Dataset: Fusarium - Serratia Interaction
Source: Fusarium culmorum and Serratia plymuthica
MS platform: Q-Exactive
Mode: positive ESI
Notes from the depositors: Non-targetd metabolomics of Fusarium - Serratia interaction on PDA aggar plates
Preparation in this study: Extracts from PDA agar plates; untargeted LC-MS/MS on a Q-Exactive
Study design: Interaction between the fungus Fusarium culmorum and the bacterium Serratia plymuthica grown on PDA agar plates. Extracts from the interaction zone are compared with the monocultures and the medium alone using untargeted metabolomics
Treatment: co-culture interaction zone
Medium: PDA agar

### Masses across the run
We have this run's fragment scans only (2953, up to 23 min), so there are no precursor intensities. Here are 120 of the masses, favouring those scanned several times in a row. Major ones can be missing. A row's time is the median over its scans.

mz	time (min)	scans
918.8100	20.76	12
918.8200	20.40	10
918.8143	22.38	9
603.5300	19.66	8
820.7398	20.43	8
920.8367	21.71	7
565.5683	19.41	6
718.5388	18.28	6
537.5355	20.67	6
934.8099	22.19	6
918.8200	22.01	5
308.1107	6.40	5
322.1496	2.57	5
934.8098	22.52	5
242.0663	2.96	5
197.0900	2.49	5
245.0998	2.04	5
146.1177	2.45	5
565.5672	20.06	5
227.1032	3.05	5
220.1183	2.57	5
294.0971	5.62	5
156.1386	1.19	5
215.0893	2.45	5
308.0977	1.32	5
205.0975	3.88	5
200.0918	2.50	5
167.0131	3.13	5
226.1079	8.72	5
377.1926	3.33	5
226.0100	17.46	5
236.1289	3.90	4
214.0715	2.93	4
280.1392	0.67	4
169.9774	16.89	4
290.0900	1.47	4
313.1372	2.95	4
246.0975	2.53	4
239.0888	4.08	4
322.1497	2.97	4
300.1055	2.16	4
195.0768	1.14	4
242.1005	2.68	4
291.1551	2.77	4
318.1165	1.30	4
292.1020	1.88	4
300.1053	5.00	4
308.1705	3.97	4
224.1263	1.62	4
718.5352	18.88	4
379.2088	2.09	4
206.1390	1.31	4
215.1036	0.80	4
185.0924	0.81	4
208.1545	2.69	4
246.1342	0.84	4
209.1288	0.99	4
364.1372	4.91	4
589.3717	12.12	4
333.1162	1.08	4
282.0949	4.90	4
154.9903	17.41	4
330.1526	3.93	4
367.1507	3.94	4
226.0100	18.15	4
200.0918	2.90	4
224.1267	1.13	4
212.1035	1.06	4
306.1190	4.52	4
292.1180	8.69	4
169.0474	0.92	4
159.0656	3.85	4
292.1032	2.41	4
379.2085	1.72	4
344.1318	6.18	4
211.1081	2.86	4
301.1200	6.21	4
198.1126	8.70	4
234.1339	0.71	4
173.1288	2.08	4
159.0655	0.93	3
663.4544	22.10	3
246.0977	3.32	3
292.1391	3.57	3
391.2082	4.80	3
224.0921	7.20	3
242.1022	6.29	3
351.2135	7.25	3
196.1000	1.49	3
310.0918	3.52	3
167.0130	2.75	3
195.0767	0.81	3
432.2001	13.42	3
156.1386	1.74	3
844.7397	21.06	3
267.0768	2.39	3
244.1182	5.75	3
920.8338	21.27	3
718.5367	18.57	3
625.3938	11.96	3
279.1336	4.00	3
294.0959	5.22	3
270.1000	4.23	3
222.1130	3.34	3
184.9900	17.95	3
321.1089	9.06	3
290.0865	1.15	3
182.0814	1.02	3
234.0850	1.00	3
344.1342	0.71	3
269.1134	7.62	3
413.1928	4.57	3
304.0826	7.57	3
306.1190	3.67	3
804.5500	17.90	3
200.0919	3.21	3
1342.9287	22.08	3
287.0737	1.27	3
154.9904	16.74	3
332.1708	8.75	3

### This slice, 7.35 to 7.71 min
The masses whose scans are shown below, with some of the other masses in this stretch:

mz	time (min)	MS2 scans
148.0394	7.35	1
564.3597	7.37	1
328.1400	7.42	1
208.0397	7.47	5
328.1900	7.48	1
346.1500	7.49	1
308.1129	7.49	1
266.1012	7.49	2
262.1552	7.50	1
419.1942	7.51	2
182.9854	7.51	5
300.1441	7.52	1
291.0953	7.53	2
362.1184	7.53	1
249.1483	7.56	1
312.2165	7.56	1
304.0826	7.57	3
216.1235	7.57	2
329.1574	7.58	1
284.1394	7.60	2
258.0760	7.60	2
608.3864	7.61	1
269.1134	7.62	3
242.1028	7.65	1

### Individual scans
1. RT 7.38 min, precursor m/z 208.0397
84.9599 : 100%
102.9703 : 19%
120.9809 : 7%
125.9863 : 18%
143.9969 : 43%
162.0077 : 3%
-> Likely calcium adduct ion: CaC7H10N3O2+.

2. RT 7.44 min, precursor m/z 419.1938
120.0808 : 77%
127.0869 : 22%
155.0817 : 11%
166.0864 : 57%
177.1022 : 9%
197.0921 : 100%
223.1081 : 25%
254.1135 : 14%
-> Likely formula C20H26N4O6 ([M+H]+, ion C20H27N4O6+).
Annotated peaks:
- 254.1135 C11H16N3O4+ loss of C9H11NO2
- 223.1081 C11H15N2O3+ loss of C9H12N2O3
- 197.0921 C9H13N2O3+
- 177.1022 C10H13N2O+
- 166.0864 C9H12NO2+
- 155.0817 C7H11N2O2+
- 127.0869 C6H11N2O+
- 120.0808 C8H10N+

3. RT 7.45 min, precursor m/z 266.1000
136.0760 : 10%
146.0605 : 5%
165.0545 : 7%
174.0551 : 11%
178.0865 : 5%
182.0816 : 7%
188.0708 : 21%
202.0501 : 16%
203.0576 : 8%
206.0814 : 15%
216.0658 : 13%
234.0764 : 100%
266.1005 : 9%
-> Best ion formula, uncertain: C13H16NO5+.
Annotated peaks:
- 266.1005 C13H16NO5+ (precursor)
- 234.0764 C12H12NO4+ loss of CH4O
- 216.0658 C12H10NO3+
- 206.0814 C11H12NO3+ loss of C2H4O2
- 202.0501 C11H8NO3+
- 188.0708 C11H10NO2+ loss of C2H6O3
- 182.0816 C9H12NO3+ loss of C4H4O2
- 178.0865 C10H12NO2+ loss of C3H4O3
- 174.0551 C10H8NO2+ loss of C3H8O3
- 165.0545 C9H9O3+ loss of C4H7NO2
- 146.0605 C9H8NO+ loss of C4H8O4
- 136.0760 C8H10NO+ loss of C5H6O4

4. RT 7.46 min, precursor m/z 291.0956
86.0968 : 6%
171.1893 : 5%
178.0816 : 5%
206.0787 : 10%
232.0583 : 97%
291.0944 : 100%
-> Best ion formula, uncertain: C12H16N2NaO5+.
Annotated peaks:
- 291.0944 C12H16N2NaO5+ (precursor)
- 232.0583 C10H11NNaO4+ loss of C2H5NO
- 206.0787 C9H13NNaO3+ loss of C3H3NO2
- 86.0968 C5H12N+

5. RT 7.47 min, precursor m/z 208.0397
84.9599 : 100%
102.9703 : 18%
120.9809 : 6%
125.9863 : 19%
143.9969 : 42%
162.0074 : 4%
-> Likely calcium adduct ion: CaC7H10N3O2+.

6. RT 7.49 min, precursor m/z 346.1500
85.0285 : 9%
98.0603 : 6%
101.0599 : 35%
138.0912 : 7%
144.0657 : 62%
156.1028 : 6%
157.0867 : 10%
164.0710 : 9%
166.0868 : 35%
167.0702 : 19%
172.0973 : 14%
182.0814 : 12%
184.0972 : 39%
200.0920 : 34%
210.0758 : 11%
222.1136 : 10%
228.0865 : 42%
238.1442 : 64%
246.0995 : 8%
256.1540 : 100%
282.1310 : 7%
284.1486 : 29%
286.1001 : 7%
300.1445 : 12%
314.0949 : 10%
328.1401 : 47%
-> Ion formula C15H24NO8+; adduct and structure open.
Annotated peaks:
- 328.1401 C15H22NO7+ loss of H2O
- 300.1445 C14H22NO6+ loss of CH2O2
- 284.1486 C14H22NO5+ loss of CH2O3
- 256.1540 C13H22NO4+ loss of C2H2O4
- 238.1442 C13H20NO3+ loss of C2H4O5
- 228.0865 C10H14NO5+ loss of C5H10O3
- 222.1136 C12H16NO3+ loss of C3H8O5
- 210.0758 C10H12NO4+ loss of C5H12O4
- 200.0920 C9H14NO4+ loss of C6H10O4
- 184.0972 C9H14NO3+ loss of C6H10O5
- 182.0814 C9H12NO3+ loss of C6H12O5
- 172.0973 C8H14NO3+ loss of C7H10O5
- 167.0702 C9H11O3+ loss of C6H13NO5
- 166.0868 C9H12NO2+ loss of C6H12O6
- 164.0710 C9H10NO2+ loss of C6H14O6
- 157.0867 C8H13O3+ loss of C7H11NO5
- 156.1028 C8H14NO2+ loss of C7H10O6
- 144.0657 C6H10NO3+
- 138.0912 C8H12NO+
- 101.0599 C5H9O2+
- 98.0603 C5H8NO+
- 85.0285 C4H5O2+

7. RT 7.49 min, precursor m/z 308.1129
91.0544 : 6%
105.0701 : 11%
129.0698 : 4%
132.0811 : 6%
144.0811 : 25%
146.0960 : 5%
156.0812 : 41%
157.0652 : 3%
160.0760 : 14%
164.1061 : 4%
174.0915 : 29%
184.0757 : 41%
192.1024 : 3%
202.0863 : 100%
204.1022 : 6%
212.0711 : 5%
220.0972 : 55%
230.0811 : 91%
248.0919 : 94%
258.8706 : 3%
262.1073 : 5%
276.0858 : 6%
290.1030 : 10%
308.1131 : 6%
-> Formula only (level 4): C15H17NO6, [M+H]+.
Annotated peaks:
- 308.1131 C15H18NO6+ (precursor)
- 290.1030 C15H16NO5+ loss of H2O
- 276.0858 C14H14NO5+ loss of CH4O
- 262.1073 C14H16NO4+ loss of CH2O2
- 248.0919 C13H14NO4+ loss of C2H4O2
- 230.0811 C13H12NO3+ loss of C2H6O3
- 220.0972 C12H14NO3+ loss of C3H4O3
- 212.0711 C13H10NO2+
- 204.1022 C12H14NO2+ loss of C3H4O4
- 202.0863 C12H12NO2+ loss of C3H6O4
- 184.0757 C12H10NO+ loss of C3H8O5
- 174.0915 C11H12NO+ loss of C4H6O5
- 160.0760 C10H10NO+ loss of C5H8O5
- 156.0812 C11H10N+ loss of C4H8O6
- 146.0960 C10H12N+ loss of C5H6O6
- 144.0811 C10H10N+ loss of C5H8O6
- 132.0811 C9H10N+ loss of C6H8O6
- 129.0698 C10H9+ loss of C5H9NO6
- 105.0701 C8H9+
- 91.0544 C7H7+

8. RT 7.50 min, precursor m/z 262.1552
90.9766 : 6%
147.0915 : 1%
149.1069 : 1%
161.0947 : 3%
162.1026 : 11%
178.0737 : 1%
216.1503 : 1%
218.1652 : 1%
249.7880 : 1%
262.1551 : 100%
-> Best ion formula, uncertain: C14H20N3O2+.
Annotated peaks:
- 262.1551 C14H20N3O2+ (precursor)
- 218.1652 C13H20N3+ loss of CO2
- 216.1503 C13H18N3+ loss of CH2O2
- 162.1026 C9H12N3+ loss of C5H8O2
- 161.0947 C9H11N3+•
- 149.1069 C9H13N2+ loss of C5H7NO2
- 147.0915 C9H11N2+ loss of C5H9NO2
Candidates for C14H19N3O2 [M+H]+, with the chance of each:
- 5-(2-amino-5,6-dimethyl-1H-benzimidazol-1-yl)pentanoic acid, Cc1cc2nc(N)n(CCCCC(=O)O)c2cc1C: 28%
- none of these: 72%

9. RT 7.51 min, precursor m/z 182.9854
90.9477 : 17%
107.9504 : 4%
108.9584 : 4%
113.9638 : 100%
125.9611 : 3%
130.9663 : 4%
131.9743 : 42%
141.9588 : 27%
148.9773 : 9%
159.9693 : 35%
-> Likely inorganic or metal-containing ion.

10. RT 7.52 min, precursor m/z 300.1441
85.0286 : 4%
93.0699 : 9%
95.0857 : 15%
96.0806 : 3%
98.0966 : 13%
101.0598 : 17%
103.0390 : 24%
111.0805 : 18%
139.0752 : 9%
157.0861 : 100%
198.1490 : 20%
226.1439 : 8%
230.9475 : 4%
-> Ion formula C14H22NO6+; adduct and structure open.
Annotated peaks:
- 226.1439 C12H20NO3+ loss of C2H2O3
- 198.1490 C11H20NO2+ loss of C3H2O4
- 157.0861 C8H13O3+ loss of C6H9NO3
- 139.0752 C8H11O2+ loss of C6H11NO4
- 111.0805 C7H11O+ loss of C7H11NO5
- 103.0390 C4H7O3+ loss of C10H15NO3
- 101.0598 C5H9O2+ loss of C9H13NO4
- 98.0966 C6H12N+
- 95.0857 C7H11+
- 93.0699 C7H9+
- 85.0286 C4H5O2+

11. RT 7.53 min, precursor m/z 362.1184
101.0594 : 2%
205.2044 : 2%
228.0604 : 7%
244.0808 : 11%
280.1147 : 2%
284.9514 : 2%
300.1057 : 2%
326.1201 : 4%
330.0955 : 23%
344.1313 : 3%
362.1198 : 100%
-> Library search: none. Ranked ion formulas (unconfirmed): C13H20N3O9+ 0.08.

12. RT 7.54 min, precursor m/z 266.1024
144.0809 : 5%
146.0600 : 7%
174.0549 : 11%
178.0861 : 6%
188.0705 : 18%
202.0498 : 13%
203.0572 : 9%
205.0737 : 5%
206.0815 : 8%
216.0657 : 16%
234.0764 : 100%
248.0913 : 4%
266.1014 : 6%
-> Likely formula C13H15NO5 ([M+H]+, ion C13H16NO5+).
Annotated peaks:
- 266.1014 C13H16NO5+ (precursor)
- 248.0913 C13H14NO4+ loss of H2O
- 234.0764 C12H12NO4+ loss of CH4O
- 216.0657 C12H10NO3+
- 206.0815 C11H12NO3+ loss of C2H4O2
- 202.0498 C11H8NO3+
- 188.0705 C11H10NO2+ loss of C2H6O3
- 178.0861 C10H12NO2+ loss of C3H4O3
- 174.0549 C10H8NO2+ loss of C3H8O3
- 146.0600 C9H8NO+ loss of C4H8O4
- 144.0809 C10H10N+ loss of C3H6O5

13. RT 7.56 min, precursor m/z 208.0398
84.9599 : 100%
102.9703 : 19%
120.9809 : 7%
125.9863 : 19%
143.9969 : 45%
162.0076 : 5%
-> Likely calcium adduct ion: CaC7H10N3O2+.

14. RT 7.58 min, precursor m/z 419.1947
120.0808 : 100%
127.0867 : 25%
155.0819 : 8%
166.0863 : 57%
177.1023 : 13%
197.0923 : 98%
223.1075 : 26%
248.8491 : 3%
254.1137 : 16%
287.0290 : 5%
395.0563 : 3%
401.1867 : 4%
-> Likely formula C20H26N4O6 ([M+H]+, ion C20H27N4O6+).
Annotated peaks:
- 254.1137 C11H16N3O4+ loss of C9H11NO2
- 223.1075 C11H15N2O3+ loss of C9H12N2O3
- 197.0923 C9H13N2O3+
- 177.1023 C10H13N2O+
- 166.0863 C9H12NO2+
- 155.0819 C7H11N2O2+
- 127.0867 C6H11N2O+
- 120.0808 C8H10N+

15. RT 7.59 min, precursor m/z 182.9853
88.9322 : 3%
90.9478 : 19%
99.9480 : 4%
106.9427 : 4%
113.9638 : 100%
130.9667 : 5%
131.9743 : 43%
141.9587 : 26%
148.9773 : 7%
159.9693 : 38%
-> Likely inorganic or metal-containing ion.

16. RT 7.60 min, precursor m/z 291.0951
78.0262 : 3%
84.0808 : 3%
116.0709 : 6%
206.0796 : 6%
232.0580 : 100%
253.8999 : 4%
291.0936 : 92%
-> Best ion formula, uncertain: C12H16N2NaO5+.
Annotated peaks:
- 291.0936 C12H16N2NaO5+ (precursor)
- 232.0580 C10H11NNaO4+ loss of C2H5NO
- 206.0796 C9H13NNaO3+ loss of C3H3NO2
- 116.0709 C5H10NO2+ loss of C7H6NNaO3

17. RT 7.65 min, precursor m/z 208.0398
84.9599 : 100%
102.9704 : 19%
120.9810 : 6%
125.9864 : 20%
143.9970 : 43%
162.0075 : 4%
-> Likely calcium adduct ion: CaC7H10N3O2+.

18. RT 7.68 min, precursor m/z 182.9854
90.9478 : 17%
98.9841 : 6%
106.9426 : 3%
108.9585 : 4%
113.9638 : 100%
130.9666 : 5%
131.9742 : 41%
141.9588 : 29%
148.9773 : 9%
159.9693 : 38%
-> Likely inorganic or metal-containing ion.

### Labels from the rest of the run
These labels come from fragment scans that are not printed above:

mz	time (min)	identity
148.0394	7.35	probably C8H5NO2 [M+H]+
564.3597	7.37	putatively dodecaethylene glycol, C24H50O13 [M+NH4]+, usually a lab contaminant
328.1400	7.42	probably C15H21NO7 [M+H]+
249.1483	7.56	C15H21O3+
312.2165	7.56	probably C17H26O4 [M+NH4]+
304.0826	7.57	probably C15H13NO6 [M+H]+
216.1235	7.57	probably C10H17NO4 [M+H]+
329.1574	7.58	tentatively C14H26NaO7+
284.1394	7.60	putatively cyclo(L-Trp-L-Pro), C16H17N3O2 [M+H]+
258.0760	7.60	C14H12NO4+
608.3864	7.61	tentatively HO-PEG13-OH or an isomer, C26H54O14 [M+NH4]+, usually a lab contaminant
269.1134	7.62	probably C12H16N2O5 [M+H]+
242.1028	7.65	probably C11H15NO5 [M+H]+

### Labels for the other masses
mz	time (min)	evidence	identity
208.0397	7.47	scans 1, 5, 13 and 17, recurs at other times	probably a calcium adduct ion (perhaps background, or a peak's tail)
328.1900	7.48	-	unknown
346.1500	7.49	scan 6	C15H24NO8+
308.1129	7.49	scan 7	probably C15H17NO6 [M+H]+
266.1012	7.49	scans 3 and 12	probably C13H15NO5 [M+H]+
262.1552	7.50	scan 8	tentatively C14H20N3O2+
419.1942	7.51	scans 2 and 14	probably C20H26N4O6 [M+H]+
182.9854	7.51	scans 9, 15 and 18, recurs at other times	probably an inorganic or metal-containing ion (perhaps background, or a peak's tail)
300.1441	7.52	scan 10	C14H22NO6+
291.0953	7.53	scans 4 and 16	tentatively C12H16N2NaO5+
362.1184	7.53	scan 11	unknown